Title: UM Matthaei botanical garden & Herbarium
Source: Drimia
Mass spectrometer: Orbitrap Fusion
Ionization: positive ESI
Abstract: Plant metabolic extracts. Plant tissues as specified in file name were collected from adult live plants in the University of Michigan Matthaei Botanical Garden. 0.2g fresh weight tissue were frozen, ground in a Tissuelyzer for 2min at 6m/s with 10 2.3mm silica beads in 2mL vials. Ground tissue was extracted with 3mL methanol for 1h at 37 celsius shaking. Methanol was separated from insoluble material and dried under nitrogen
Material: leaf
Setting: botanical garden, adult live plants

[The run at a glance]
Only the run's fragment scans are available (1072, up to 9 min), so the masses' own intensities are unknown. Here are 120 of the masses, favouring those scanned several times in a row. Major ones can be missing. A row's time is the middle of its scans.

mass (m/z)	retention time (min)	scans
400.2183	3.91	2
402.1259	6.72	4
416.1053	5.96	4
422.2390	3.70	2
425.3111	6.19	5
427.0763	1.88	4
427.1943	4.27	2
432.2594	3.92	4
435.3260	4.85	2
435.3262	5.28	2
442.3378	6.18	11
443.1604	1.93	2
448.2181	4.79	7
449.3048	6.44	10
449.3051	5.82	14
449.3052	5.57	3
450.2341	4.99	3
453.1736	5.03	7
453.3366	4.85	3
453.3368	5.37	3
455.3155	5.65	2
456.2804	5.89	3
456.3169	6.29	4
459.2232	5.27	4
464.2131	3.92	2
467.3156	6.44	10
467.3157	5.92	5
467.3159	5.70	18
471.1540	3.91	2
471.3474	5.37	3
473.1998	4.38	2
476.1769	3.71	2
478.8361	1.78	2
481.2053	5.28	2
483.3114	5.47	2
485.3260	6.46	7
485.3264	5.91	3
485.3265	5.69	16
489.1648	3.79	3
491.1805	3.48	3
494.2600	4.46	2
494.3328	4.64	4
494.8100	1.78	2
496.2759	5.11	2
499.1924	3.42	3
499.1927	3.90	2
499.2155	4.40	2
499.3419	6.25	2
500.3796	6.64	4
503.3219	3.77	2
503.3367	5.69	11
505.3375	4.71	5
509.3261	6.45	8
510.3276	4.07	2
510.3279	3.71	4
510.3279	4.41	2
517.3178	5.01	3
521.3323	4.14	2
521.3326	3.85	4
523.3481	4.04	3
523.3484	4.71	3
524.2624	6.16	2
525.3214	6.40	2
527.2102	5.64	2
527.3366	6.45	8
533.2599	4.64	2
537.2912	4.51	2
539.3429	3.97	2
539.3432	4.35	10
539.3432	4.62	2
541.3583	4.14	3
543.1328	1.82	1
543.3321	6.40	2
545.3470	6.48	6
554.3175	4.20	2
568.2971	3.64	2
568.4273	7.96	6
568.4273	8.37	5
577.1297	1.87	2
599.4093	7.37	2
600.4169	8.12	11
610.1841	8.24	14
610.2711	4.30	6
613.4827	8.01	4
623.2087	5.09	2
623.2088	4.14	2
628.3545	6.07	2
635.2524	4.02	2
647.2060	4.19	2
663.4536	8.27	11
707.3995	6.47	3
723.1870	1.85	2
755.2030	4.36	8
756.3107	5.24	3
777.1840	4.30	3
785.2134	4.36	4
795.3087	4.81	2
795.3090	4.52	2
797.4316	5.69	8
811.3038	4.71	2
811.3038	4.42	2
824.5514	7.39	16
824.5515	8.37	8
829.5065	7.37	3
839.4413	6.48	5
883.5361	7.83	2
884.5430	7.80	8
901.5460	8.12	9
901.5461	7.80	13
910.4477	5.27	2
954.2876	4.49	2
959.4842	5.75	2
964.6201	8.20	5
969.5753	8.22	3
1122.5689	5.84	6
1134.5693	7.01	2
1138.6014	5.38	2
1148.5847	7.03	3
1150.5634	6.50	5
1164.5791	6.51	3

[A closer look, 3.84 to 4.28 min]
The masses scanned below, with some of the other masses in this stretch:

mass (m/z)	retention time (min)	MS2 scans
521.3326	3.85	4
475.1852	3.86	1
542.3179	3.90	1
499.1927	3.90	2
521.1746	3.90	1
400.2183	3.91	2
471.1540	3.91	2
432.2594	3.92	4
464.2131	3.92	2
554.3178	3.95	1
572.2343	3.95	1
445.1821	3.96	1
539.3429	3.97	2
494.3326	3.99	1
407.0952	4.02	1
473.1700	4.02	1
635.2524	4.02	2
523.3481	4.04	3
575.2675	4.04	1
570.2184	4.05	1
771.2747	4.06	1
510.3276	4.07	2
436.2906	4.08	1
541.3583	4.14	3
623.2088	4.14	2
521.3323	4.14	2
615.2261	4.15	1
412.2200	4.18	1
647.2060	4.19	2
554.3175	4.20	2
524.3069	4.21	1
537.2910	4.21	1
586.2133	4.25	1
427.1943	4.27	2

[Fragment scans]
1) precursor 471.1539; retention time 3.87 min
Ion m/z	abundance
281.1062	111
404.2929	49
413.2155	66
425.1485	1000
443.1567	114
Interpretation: Losses from the precursor: CH2O2 to 425.1485. Tentative formulas, best first: C18H31O12S+, score 0.80. Assuming C18H31O12S+: assigned ions: 443.1567 C17H31O11S+, 425.1485 C17H29O10S+, 281.1062 C11H21O6S+.

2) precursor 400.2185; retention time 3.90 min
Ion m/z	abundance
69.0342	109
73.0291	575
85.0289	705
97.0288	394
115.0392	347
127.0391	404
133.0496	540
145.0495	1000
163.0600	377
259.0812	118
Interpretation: Likely formula C16H30O10 ([M+NH4]+, ion C16H34NO10+). Likely class: Fatty Acyls.
Peak assignments: 163.0600 C6H11O5+ | 145.0495 C6H9O4+ | 133.0496 C5H9O4+ | 127.0391 C6H7O3+ | 115.0392 C5H7O3+ | 97.0288 C5H5O2+ | 85.0289 C4H5O2+ | 73.0291 C3H5O2+ | 69.0342 C4H5O+
Chance of each structure for C16H30O10 [M+NH4]+: CC(C)CCOC1OC(COC2OCC(O)C(O)C2O)C(O)C(O)C1O (0.10) | CCCCCOC1OC(COC2OCC(O)C(O)C2O)C(O)C(O)C1O (in silico) (0.08) | other (0.82)

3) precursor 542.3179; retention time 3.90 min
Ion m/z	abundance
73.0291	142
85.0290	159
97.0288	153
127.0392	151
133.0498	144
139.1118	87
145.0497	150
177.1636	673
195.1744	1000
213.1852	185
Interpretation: Likely formula C24H44O12 ([M+NH4]+, ion C24H48NO12+).
Peak assignments: 213.1852 C13H25O2+ | 195.1744 C13H23O+ | 177.1636 C13H21+ | 145.0497 C6H9O4+ | 139.1118 C9H15O+ | 133.0498 C5H9O4+ | 127.0392 C6H7O3+ | 97.0288 C5H5O2+ | 85.0290 C4H5O2+ | 73.0291 C3H5O2+
Chance of each structure for C24H44O12 [M+NH4]+: CC(CCC1(O)C(C)CC(O)CC1(C)C)OC1OC(COC2OCC(O)C(O)C2O)C(O)C(O)C1O (in silico) (0.10) | CC(O)CCC1(O)C(C)CC(OC2OC(COC3OCC(O)C(O)C3O)C(O)C(O)C2O)CC1(C)C (in silico) (0.04) | other (0.86)

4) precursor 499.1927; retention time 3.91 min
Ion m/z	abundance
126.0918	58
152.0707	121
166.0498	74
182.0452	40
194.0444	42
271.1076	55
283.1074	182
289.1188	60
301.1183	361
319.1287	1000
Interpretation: Likely formula C22H30N2O11 ([M+H]+, ion C22H31N2O11+).
Peak assignments: 319.1287 C16H19N2O5+ loss of C6H12O6 | 301.1183 C16H17N2O4+ loss of C6H14O7 | 289.1188 C15H17N2O4+ | 271.1076 C15H15N2O3+ | 194.0444 C9H8NO4+ | 182.0452 C8H8NO4+ | 166.0498 C8H8NO3+ | 152.0707 C8H10NO2+ | 126.0918 C7H12NO+

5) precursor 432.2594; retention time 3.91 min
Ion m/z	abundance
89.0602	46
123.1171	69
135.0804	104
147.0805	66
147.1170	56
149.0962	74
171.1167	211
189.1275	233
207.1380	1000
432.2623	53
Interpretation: Likely formula C21H34O8 ([M+NH4]+, ion C21H38NO8+).
Peak assignments: 432.2623 C21H38NO8+ (precursor) | 207.1380 C13H19O2+ | 189.1275 C13H17O+ | 171.1167 C13H15+ | 149.0962 C10H13O+ | 147.1170 C11H15+ | 147.0805 C10H11O+ | 135.0804 C9H11O+ | 123.1171 C9H15+ | 89.0602 C4H9O2+

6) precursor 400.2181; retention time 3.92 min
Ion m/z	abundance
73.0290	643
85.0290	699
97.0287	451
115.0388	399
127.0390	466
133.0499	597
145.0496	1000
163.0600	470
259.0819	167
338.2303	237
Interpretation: Likely formula C16H30O10 ([M+NH4]+, ion C16H34NO10+). Likely class: Fatty Acyls.
Peak assignments: 163.0600 C6H11O5+ | 145.0496 C6H9O4+ | 133.0499 C5H9O4+ | 127.0390 C6H7O3+ | 115.0388 C5H7O3+ | 97.0287 C5H5O2+ | 85.0290 C4H5O2+ | 73.0290 C3H5O2+
Chance of each structure for C16H30O10 [M+NH4]+: CC(C)CCOC1OC(COC2OCC(O)C(O)C2O)C(O)C(O)C1O (0.10) | CCCCCOC1OC(COC2OCC(O)C(O)C2O)C(O)C(O)C1O (in silico) (0.08) | other (0.82)

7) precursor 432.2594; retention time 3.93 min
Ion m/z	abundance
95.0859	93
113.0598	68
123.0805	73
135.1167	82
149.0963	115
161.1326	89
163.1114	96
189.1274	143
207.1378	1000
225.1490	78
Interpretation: Likely formula C21H34O8 ([M+NH4]+, ion C21H38NO8+).
Peak assignments: 225.1490 C13H21O3+ | 207.1378 C13H19O2+ | 189.1274 C13H17O+ | 163.1114 C11H15O+ | 161.1326 C12H17+ | 149.0963 C10H13O+ | 135.1167 C10H15+ | 123.0805 C8H11O+ | 113.0598 C6H9O2+ | 95.0859 C7H11+

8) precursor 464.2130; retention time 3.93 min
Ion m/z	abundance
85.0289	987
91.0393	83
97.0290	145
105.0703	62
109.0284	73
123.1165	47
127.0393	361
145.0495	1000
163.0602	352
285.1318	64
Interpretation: Likely formula C20H30O11 ([M+NH4]+, ion C20H34NO11+). Likely class: Organooxygen compounds.
Peak assignments: 163.0602 C6H11O5+ | 145.0495 C6H9O4+ | 127.0393 C6H7O3+ | 123.1165 C9H15+ | 109.0284 C6H5O2+ | 105.0703 C8H9+ | 97.0290 C5H5O2+ | 91.0393 C3H7O3+ | 85.0289 C4H5O2+
Chance of each structure for C20H30O11 [M+NH4]+: OCC1OC(OCC2OC(OCCc3ccccc3)C(O)C(O)C2O)C(O)C(O)C1O (0.13) | Phenethyl sophoroside, OCC1OC(OC2C(OCCc3ccccc3)OC(CO)C(O)C2O)C(O)C(O)C1O (0.07) | other (0.80)

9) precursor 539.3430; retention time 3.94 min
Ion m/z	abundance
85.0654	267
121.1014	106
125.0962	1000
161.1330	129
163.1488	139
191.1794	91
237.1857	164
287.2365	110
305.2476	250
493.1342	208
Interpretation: Fragments with one fitting formula: 163.1488 C12H19+, 161.1330 C12H17+, 125.0962 C8H13O+, 121.1014 C9H13+, 85.0654 C5H9O+.

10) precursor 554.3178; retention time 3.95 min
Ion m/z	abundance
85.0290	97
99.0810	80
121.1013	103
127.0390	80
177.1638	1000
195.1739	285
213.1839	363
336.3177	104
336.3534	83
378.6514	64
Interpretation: Likely formula C25H44O12 ([M+NH4]+, ion C25H48NO12+).
Peak assignments: 195.1739 C13H23O+ | 177.1638 C13H21+ | 127.0390 C6H7O3+ | 121.1013 C9H13+ | 99.0810 C6H11O+ | 85.0290 C4H5O2+

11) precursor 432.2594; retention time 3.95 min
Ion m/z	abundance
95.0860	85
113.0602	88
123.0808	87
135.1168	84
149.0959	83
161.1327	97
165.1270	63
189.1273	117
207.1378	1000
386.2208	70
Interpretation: Likely formula C21H34O8 ([M+NH4]+, ion C21H38NO8+).
Peak assignments: 207.1378 C13H19O2+ | 189.1273 C13H17O+ | 165.1270 C11H17O+ | 161.1327 C12H17+ | 149.0959 C10H13O+ | 135.1168 C10H15+ | 123.0808 C8H11O+ | 113.0602 C6H9O2+ | 95.0860 C7H11+

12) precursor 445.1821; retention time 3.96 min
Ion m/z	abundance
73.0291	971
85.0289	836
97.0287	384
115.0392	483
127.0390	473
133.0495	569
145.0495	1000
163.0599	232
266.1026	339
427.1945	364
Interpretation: Tentatively Vicianin, N#CC(OC1OC(COC2OCC(O)C(O)C2O)C(O)C(O)C1O)c1ccccc1 or a related isomer (C19H25NO10, [M+NH4]+).
Peak assignments: 266.1026 C13H16NO5+ loss of C6H13NO5 | 163.0599 C6H11O5+ | 145.0495 C6H9O4+ | 133.0495 C5H9O4+ | 127.0390 C6H7O3+ | 115.0392 C5H7O3+ | 97.0287 C5H5O2+ | 85.0289 C4H5O2+ | 73.0291 C3H5O2+
Chance of each structure for C19H25NO10 [M+NH4]+: Vicianin, N#CC(OC1OC(COC2OCC(O)C(O)C2O)C(O)C(O)C1O)c1ccccc1 (0.38) | N#CCc1ccc(OC2OC(COC3OCC(O)C(O)C3O)C(O)C(O)C2O)cc1 (in silico) (0.04) | other (0.58)

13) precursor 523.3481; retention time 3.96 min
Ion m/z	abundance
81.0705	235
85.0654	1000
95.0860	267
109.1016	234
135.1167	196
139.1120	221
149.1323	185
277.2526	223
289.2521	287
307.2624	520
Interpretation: Tentative composition C26H51O10+.
Peak assignments: 277.2526 C19H33O+ | 149.1323 C11H17+ | 139.1120 C9H15O+ | 135.1167 C10H15+ | 109.1016 C8H13+ | 95.0860 C7H11+ | 85.0654 C5H9O+ | 81.0705 C6H9+

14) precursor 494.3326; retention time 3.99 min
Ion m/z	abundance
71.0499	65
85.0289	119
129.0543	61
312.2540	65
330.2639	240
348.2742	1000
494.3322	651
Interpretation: Likely formula C24H47NO9 ([M+H]+, ion C24H48NO9+). This scan alone may not settle the call.
Peak assignments: 494.3322 C24H48NO9+ (precursor) | 348.2742 C18H38NO5+ loss of C6H10O4 | 330.2639 C18H36NO4+ loss of C6H12O5 | 312.2540 C18H34NO3+ loss of C6H14O6 | 129.0543 C6H9O3+ | 85.0289 C4H5O2+ | 71.0499 C4H7O+

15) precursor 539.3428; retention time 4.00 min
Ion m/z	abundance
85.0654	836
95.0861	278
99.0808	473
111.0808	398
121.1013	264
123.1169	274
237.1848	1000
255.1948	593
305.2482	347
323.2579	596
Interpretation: Fragments with one fitting formula: 123.1169 C9H15+, 121.1013 C9H13+, 111.0808 C7H11O+, 99.0808 C6H11O+, 95.0861 C7H11+, 85.0654 C5H9O+.

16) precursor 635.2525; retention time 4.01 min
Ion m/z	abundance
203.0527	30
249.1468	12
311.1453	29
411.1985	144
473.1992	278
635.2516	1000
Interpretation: Likely formula C26H44O16 ([M+Na]+, ion C26H44NaO16+).
Peak assignments: 635.2516 C26H44NaO16+ (precursor) | 473.1992 C20H34NaO11+ loss of C6H10O5 | 411.1985 C19H32NaO8+ | 311.1453 C14H24NaO6+ | 249.1468 C13H22NaO3+ | 203.0527 C6H12NaO6+
Chance of each structure for C26H44O16 [M+Na]+: CC(CC=CCC(C)C(CC(=O)O)OC1OC(CO)C(O)C(O)C1O)C(CC(=O)O)OC1OC(CO)C(O)C(O)C1O (0.19) | other (0.81)

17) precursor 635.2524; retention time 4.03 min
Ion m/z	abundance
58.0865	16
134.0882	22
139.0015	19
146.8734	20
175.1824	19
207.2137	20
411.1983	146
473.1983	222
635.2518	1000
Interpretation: Likely formula C26H44O16 ([M+Na]+, ion C26H44NaO16+). This scan alone may not settle the call.
Peak assignments: 635.2518 C26H44NaO16+ (precursor) | 473.1983 C20H34NaO11+ loss of C6H10O5 | 411.1983 C19H32NaO8+
Chance of each structure for C26H44O16 [M+Na]+: CC(CC=CCC(C)C(CC(=O)O)OC1OC(CO)C(O)C(O)C1O)C(CC(=O)O)OC1OC(CO)C(O)C(O)C1O (0.17) | other (0.83)

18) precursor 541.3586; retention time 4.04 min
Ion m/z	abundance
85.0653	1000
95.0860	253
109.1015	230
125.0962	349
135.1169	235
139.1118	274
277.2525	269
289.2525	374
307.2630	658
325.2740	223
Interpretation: Likely formula C26H52O11 ([M+H]+, ion C26H53O11+).
Peak assignments: 289.2525 C20H33O+ | 277.2525 C19H33O+ | 139.1118 C9H15O+ | 135.1169 C10H15+ | 125.0962 C8H13O+ | 109.1015 C8H13+ | 95.0860 C7H11+ | 85.0653 C5H9O+

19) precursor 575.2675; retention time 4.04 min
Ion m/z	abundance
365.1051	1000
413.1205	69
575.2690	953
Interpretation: Composition C25H44NaO13+; not identified further.
Peak assignments: 575.2690 C25H44NaO13+ (precursor) | 365.1051 C12H22NaO11+

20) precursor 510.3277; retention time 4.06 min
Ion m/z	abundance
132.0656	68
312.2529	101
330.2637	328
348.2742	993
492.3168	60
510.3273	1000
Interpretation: Composition C24H48NO10+; not identified further. Likely class: Fatty Acyls.
Peak assignments: 510.3273 C24H48NO10+ (precursor) | 492.3168 C24H46NO9+ loss of H2O | 348.2742 C18H38NO5+ loss of C6H10O5 | 330.2637 C18H36NO4+ loss of C6H12O6 | 312.2529 C18H34NO3+ loss of C6H14O7 | 132.0656 C5H10NO3+

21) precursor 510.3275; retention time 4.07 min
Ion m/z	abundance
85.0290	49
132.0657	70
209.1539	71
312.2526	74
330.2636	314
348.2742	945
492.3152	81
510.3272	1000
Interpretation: Composition C24H48NO10+; not identified further. Likely class: Fatty Acyls.
Peak assignments: 510.3272 C24H48NO10+ (precursor) | 492.3152 C24H46NO9+ loss of H2O | 348.2742 C18H38NO5+ loss of C6H10O5 | 330.2636 C18H36NO4+ loss of C6H12O6 | 312.2526 C18H34NO3+ loss of C6H14O7 | 209.1539 C13H21O2+ | 132.0657 C5H10NO3+ | 85.0290 C4H5O2+

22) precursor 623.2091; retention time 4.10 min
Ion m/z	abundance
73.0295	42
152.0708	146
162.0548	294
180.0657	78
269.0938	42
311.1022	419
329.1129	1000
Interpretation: Composition C28H35N2O14+; not identified further.
Peak assignments: 329.1129 C17H17N2O5+ | 311.1022 C17H15N2O4+ | 180.0657 C9H10NO3+ | 162.0548 C9H8NO2+ | 152.0708 C8H10NO2+

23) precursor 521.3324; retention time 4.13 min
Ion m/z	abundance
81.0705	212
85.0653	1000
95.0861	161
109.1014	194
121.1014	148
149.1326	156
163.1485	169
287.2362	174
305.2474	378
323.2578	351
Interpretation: Tentative composition C26H49O10+.
Peak assignments: 323.2578 C20H35O3+ loss of C6H14O7 | 163.1485 C12H19+ | 149.1326 C11H17+ | 121.1014 C9H13+ | 109.1014 C8H13+ | 95.0861 C7H11+ | 85.0653 C5H9O+ | 81.0705 C6H9+

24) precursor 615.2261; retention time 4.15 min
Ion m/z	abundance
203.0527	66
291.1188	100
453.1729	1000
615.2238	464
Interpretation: Likely formula C26H40O15 ([M+Na]+, ion C26H40NaO15+).
Peak assignments: 615.2238 C26H40NaO15+ (precursor) | 453.1729 C20H30NaO10+ loss of C6H10O5 | 203.0527 C6H12NaO6+

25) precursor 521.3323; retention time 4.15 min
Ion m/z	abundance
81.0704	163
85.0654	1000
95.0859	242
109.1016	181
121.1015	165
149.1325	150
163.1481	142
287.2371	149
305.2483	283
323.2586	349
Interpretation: Tentative composition C26H49O10+.
Peak assignments: 323.2586 C20H35O3+ loss of C6H14O7 | 163.1481 C12H19+ | 149.1325 C11H17+ | 121.1015 C9H13+ | 109.1016 C8H13+ | 95.0859 C7H11+ | 85.0654 C5H9O+ | 81.0704 C6H9+

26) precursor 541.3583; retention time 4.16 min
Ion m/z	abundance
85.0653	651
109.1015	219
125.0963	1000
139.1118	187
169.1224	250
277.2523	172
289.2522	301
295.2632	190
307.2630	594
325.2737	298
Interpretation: Likely formula C26H52O11 ([M+H]+, ion C26H53O11+).
Peak assignments: 295.2632 C19H35O2+ | 289.2522 C20H33O+ | 277.2523 C19H33O+ | 169.1224 C10H17O2+ | 139.1118 C9H15O+ | 125.0963 C8H13O+ | 109.1015 C8H13+ | 85.0653 C5H9O+

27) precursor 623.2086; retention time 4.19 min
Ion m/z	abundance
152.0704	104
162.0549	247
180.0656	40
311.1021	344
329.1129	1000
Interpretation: Composition C28H35N2O14+; not identified further.
Peak assignments: 329.1129 C17H17N2O5+ | 311.1021 C17H15N2O4+ | 180.0656 C9H10NO3+ | 162.0549 C9H8NO2+ | 152.0704 C8H10NO2+

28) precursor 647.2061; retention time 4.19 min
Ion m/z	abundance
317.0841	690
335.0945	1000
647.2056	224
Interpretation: Tentative formulas, best first: C23H40N2O17P+, score 0.10.

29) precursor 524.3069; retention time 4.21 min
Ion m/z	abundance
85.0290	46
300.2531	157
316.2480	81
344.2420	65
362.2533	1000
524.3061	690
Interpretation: Likely formula C24H45NO11 ([M+H]+, ion C24H46NO11+). Likely class: Fatty Acyls.
Peak assignments: 524.3061 C24H46NO11+ (precursor) | 362.2533 C18H36NO6+ loss of C6H10O5 | 344.2420 C18H34NO5+ loss of C6H12O6 | 316.2480 C17H34NO4+ | 300.2531 C17H34NO3+ | 85.0290 C4H5O2+

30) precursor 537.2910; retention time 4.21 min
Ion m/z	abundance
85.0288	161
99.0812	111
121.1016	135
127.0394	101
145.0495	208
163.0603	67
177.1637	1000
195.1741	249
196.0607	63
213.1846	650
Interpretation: Composition C25H45O12+; not identified further.
Peak assignments: 213.1846 C13H25O2+ | 195.1741 C13H23O+ | 177.1637 C13H21+ | 163.0603 C6H11O5+ | 145.0495 C6H9O4+ | 127.0394 C6H7O3+ | 121.1016 C9H13+ | 99.0812 C6H11O+ | 85.0288 C4H5O2+

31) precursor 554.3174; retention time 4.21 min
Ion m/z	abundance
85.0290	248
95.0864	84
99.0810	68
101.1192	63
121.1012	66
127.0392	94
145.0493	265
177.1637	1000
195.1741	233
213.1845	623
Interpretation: Likely formula C25H44O12 ([M+NH4]+, ion C25H48NO12+).
Peak assignments: 213.1845 C13H25O2+ | 195.1741 C13H23O+ | 177.1637 C13H21+ | 145.0493 C6H9O4+ | 127.0392 C6H7O3+ | 121.1012 C9H13+ | 99.0810 C6H11O+ | 95.0864 C7H11+ | 85.0290 C4H5O2+

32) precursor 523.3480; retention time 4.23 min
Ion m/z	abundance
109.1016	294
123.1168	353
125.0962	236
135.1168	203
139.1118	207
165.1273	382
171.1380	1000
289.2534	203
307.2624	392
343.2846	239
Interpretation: Losses from the precursor: C6H12O6 to 343.2846. Fragments with one fitting formula: 135.1168 C10H15+, 125.0962 C8H13O+, 123.1168 C9H15+, 109.1016 C8H13+. Tentative formulas, best first: C27H47N4O6+, score 0.09.

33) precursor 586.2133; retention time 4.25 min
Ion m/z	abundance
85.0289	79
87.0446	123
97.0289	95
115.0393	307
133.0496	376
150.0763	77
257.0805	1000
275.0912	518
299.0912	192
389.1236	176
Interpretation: Likely formula C26H32O14 ([M+NH4]+, ion C26H36NO14+).
Peak assignments: 389.1236 C20H21O8+ loss of C6H15NO6 | 299.0912 C17H15O5+ | 275.0912 C15H15O5+ | 257.0805 C15H13O4+ | 150.0763 C5H12NO4+ | 133.0496 C5H9O4+ | 115.0393 C5H7O3+ | 97.0289 C5H5O2+ | 87.0446 C4H7O2+ | 85.0289 C4H5O2+

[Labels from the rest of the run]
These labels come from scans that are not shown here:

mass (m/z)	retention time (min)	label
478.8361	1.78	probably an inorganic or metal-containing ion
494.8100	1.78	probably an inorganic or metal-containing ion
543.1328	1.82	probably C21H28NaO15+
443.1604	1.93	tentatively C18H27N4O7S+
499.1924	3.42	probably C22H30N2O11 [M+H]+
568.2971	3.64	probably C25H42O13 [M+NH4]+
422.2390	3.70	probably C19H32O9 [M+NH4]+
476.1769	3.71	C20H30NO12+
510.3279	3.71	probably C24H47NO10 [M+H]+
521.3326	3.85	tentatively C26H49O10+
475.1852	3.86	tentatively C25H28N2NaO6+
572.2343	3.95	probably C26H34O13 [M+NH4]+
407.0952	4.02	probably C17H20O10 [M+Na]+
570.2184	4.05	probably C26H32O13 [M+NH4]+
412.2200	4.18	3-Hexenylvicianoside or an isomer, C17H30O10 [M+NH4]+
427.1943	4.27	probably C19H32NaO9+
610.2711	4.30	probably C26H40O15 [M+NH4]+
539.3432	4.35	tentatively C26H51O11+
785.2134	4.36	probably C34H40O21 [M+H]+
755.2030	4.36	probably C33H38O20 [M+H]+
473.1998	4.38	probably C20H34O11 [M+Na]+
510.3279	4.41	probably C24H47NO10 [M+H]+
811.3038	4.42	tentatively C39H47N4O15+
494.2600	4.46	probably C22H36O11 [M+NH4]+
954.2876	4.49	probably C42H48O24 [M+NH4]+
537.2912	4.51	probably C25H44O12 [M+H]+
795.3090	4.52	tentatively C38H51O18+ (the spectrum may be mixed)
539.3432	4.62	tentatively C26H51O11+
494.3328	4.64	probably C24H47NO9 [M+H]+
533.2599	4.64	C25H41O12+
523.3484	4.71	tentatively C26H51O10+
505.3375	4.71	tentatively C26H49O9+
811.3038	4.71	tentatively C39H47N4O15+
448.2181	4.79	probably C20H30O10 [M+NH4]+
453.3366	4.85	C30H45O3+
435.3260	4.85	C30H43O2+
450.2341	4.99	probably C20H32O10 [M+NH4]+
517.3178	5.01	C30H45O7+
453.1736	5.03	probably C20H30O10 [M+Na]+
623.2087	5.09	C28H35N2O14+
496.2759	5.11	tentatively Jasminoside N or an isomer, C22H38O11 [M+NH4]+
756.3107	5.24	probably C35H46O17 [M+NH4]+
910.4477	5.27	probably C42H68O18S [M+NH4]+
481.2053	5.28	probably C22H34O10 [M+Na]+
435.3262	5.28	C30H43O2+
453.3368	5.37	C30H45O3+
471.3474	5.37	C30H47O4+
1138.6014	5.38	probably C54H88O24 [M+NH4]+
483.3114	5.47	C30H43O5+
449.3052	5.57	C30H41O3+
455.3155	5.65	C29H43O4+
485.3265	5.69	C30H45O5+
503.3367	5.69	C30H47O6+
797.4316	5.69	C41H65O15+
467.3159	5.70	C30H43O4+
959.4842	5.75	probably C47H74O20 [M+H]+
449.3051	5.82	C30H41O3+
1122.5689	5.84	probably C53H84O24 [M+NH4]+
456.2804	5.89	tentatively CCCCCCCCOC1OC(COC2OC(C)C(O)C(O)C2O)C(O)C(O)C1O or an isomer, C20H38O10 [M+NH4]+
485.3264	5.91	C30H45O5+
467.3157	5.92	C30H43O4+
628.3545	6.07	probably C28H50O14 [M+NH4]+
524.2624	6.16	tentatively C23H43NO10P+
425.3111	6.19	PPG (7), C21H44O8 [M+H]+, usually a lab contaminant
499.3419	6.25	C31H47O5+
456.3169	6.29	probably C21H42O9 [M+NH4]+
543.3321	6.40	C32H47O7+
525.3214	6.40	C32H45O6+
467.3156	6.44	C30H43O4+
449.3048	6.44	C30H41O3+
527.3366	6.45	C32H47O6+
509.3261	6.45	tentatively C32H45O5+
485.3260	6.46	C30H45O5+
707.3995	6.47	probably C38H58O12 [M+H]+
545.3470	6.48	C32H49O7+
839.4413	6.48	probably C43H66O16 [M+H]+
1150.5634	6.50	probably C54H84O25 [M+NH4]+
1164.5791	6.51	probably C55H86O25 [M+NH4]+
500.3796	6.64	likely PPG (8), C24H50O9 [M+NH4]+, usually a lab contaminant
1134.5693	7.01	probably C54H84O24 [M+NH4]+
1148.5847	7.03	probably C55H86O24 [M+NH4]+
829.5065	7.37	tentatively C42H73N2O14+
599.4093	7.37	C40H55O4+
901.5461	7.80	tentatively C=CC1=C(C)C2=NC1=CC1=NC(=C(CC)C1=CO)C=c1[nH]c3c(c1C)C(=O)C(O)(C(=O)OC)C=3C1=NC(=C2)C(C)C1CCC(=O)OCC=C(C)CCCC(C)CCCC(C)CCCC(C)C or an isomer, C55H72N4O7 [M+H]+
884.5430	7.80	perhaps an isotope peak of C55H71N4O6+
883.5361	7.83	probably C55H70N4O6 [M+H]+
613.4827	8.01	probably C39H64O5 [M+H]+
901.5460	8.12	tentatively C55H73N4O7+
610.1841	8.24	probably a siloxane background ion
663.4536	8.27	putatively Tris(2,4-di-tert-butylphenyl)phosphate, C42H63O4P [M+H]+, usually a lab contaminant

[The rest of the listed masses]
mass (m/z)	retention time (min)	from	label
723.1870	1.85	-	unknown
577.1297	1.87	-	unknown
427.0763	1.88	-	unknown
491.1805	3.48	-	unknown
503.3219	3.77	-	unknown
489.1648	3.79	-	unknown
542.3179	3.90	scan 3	probably C24H44O12 [M+NH4]+
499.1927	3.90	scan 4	probably C22H30N2O11 [M+H]+
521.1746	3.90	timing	probably [M+Na]+ of the molecule that gives 499.1927 (C22H30N2O11)
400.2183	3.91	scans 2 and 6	probably C16H30O10 [M+NH4]+
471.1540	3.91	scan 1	unknown
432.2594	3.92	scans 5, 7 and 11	probably C21H34O8 [M+NH4]+
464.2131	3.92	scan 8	probably C20H30O11 [M+NH4]+
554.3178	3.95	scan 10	probably C25H44O12 [M+NH4]+
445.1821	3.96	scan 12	tentatively Vicianin or an isomer, C19H25NO10 [M+NH4]+
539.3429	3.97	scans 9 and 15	unknown
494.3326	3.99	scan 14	probably C24H47NO9 [M+H]+
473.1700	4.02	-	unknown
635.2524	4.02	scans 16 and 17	probably C26H44O16 [M+Na]+
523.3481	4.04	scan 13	tentatively C26H51O10+
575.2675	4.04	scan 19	C25H44NaO13+
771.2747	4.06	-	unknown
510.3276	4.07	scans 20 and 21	C24H48NO10+
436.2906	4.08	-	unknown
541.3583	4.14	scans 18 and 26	probably C26H52O11 [M+H]+
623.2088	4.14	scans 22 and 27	C28H35N2O14+
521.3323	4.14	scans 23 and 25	tentatively C26H49O10+
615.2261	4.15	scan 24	probably C26H40O15 [M+Na]+
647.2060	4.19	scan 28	unknown
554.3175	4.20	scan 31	probably C25H44O12 [M+NH4]+
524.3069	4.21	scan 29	probably C24H45NO11 [M+H]+
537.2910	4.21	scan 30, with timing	probably [M+H]+ of the molecule that gives 554.3175 (C25H44O12)
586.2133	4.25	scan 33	probably C26H32O14 [M+NH4]+
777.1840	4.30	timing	probably [M+Na]+ of the molecule that gives 755.2030 (C33H38O20)
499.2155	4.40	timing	probably [M+Na]+ of the molecule that gives 494.2600 (C22H36O11)
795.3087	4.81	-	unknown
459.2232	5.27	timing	probably [M+H]+ of the molecule that gives 481.2053 (C22H34O10)
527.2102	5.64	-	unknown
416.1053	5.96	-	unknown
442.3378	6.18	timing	probably [M+NH4]+ of the molecule that gives 425.3111 (PPG (7)), usually a lab contaminant
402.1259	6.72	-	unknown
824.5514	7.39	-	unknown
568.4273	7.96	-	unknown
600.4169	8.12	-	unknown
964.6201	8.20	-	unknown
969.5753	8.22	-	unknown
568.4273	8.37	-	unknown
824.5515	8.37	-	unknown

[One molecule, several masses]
- At 3.90 min, 2 masses probably come from one molecule, C22H30N2O11: 499.1927 [M+H]+ and 521.1746 [M+Na]+.
- At 4.20 min, 2 masses probably come from one molecule, C25H44O12: 554.3175 [M+NH4]+ and 537.2910 [M+H]+.
- At 4.36 min, 2 masses probably come from one molecule, C33H38O20: 755.2030 [M+H]+ and 777.1840 [M+Na]+.
- At 4.46 min, 2 masses probably come from one molecule, C22H36O11: 494.2600 [M+NH4]+ and 499.2155 [M+Na]+.
- At 5.28 min, 2 masses probably come from one molecule, C22H34O10: 481.2053 [M+Na]+ and 459.2232 [M+H]+.
- At 6.19 min, 2 masses probably come from one molecule, PPG (7) (C21H44O8), usually a lab contaminant: 425.3111 [M+H]+ and 442.3378 [M+NH4]+.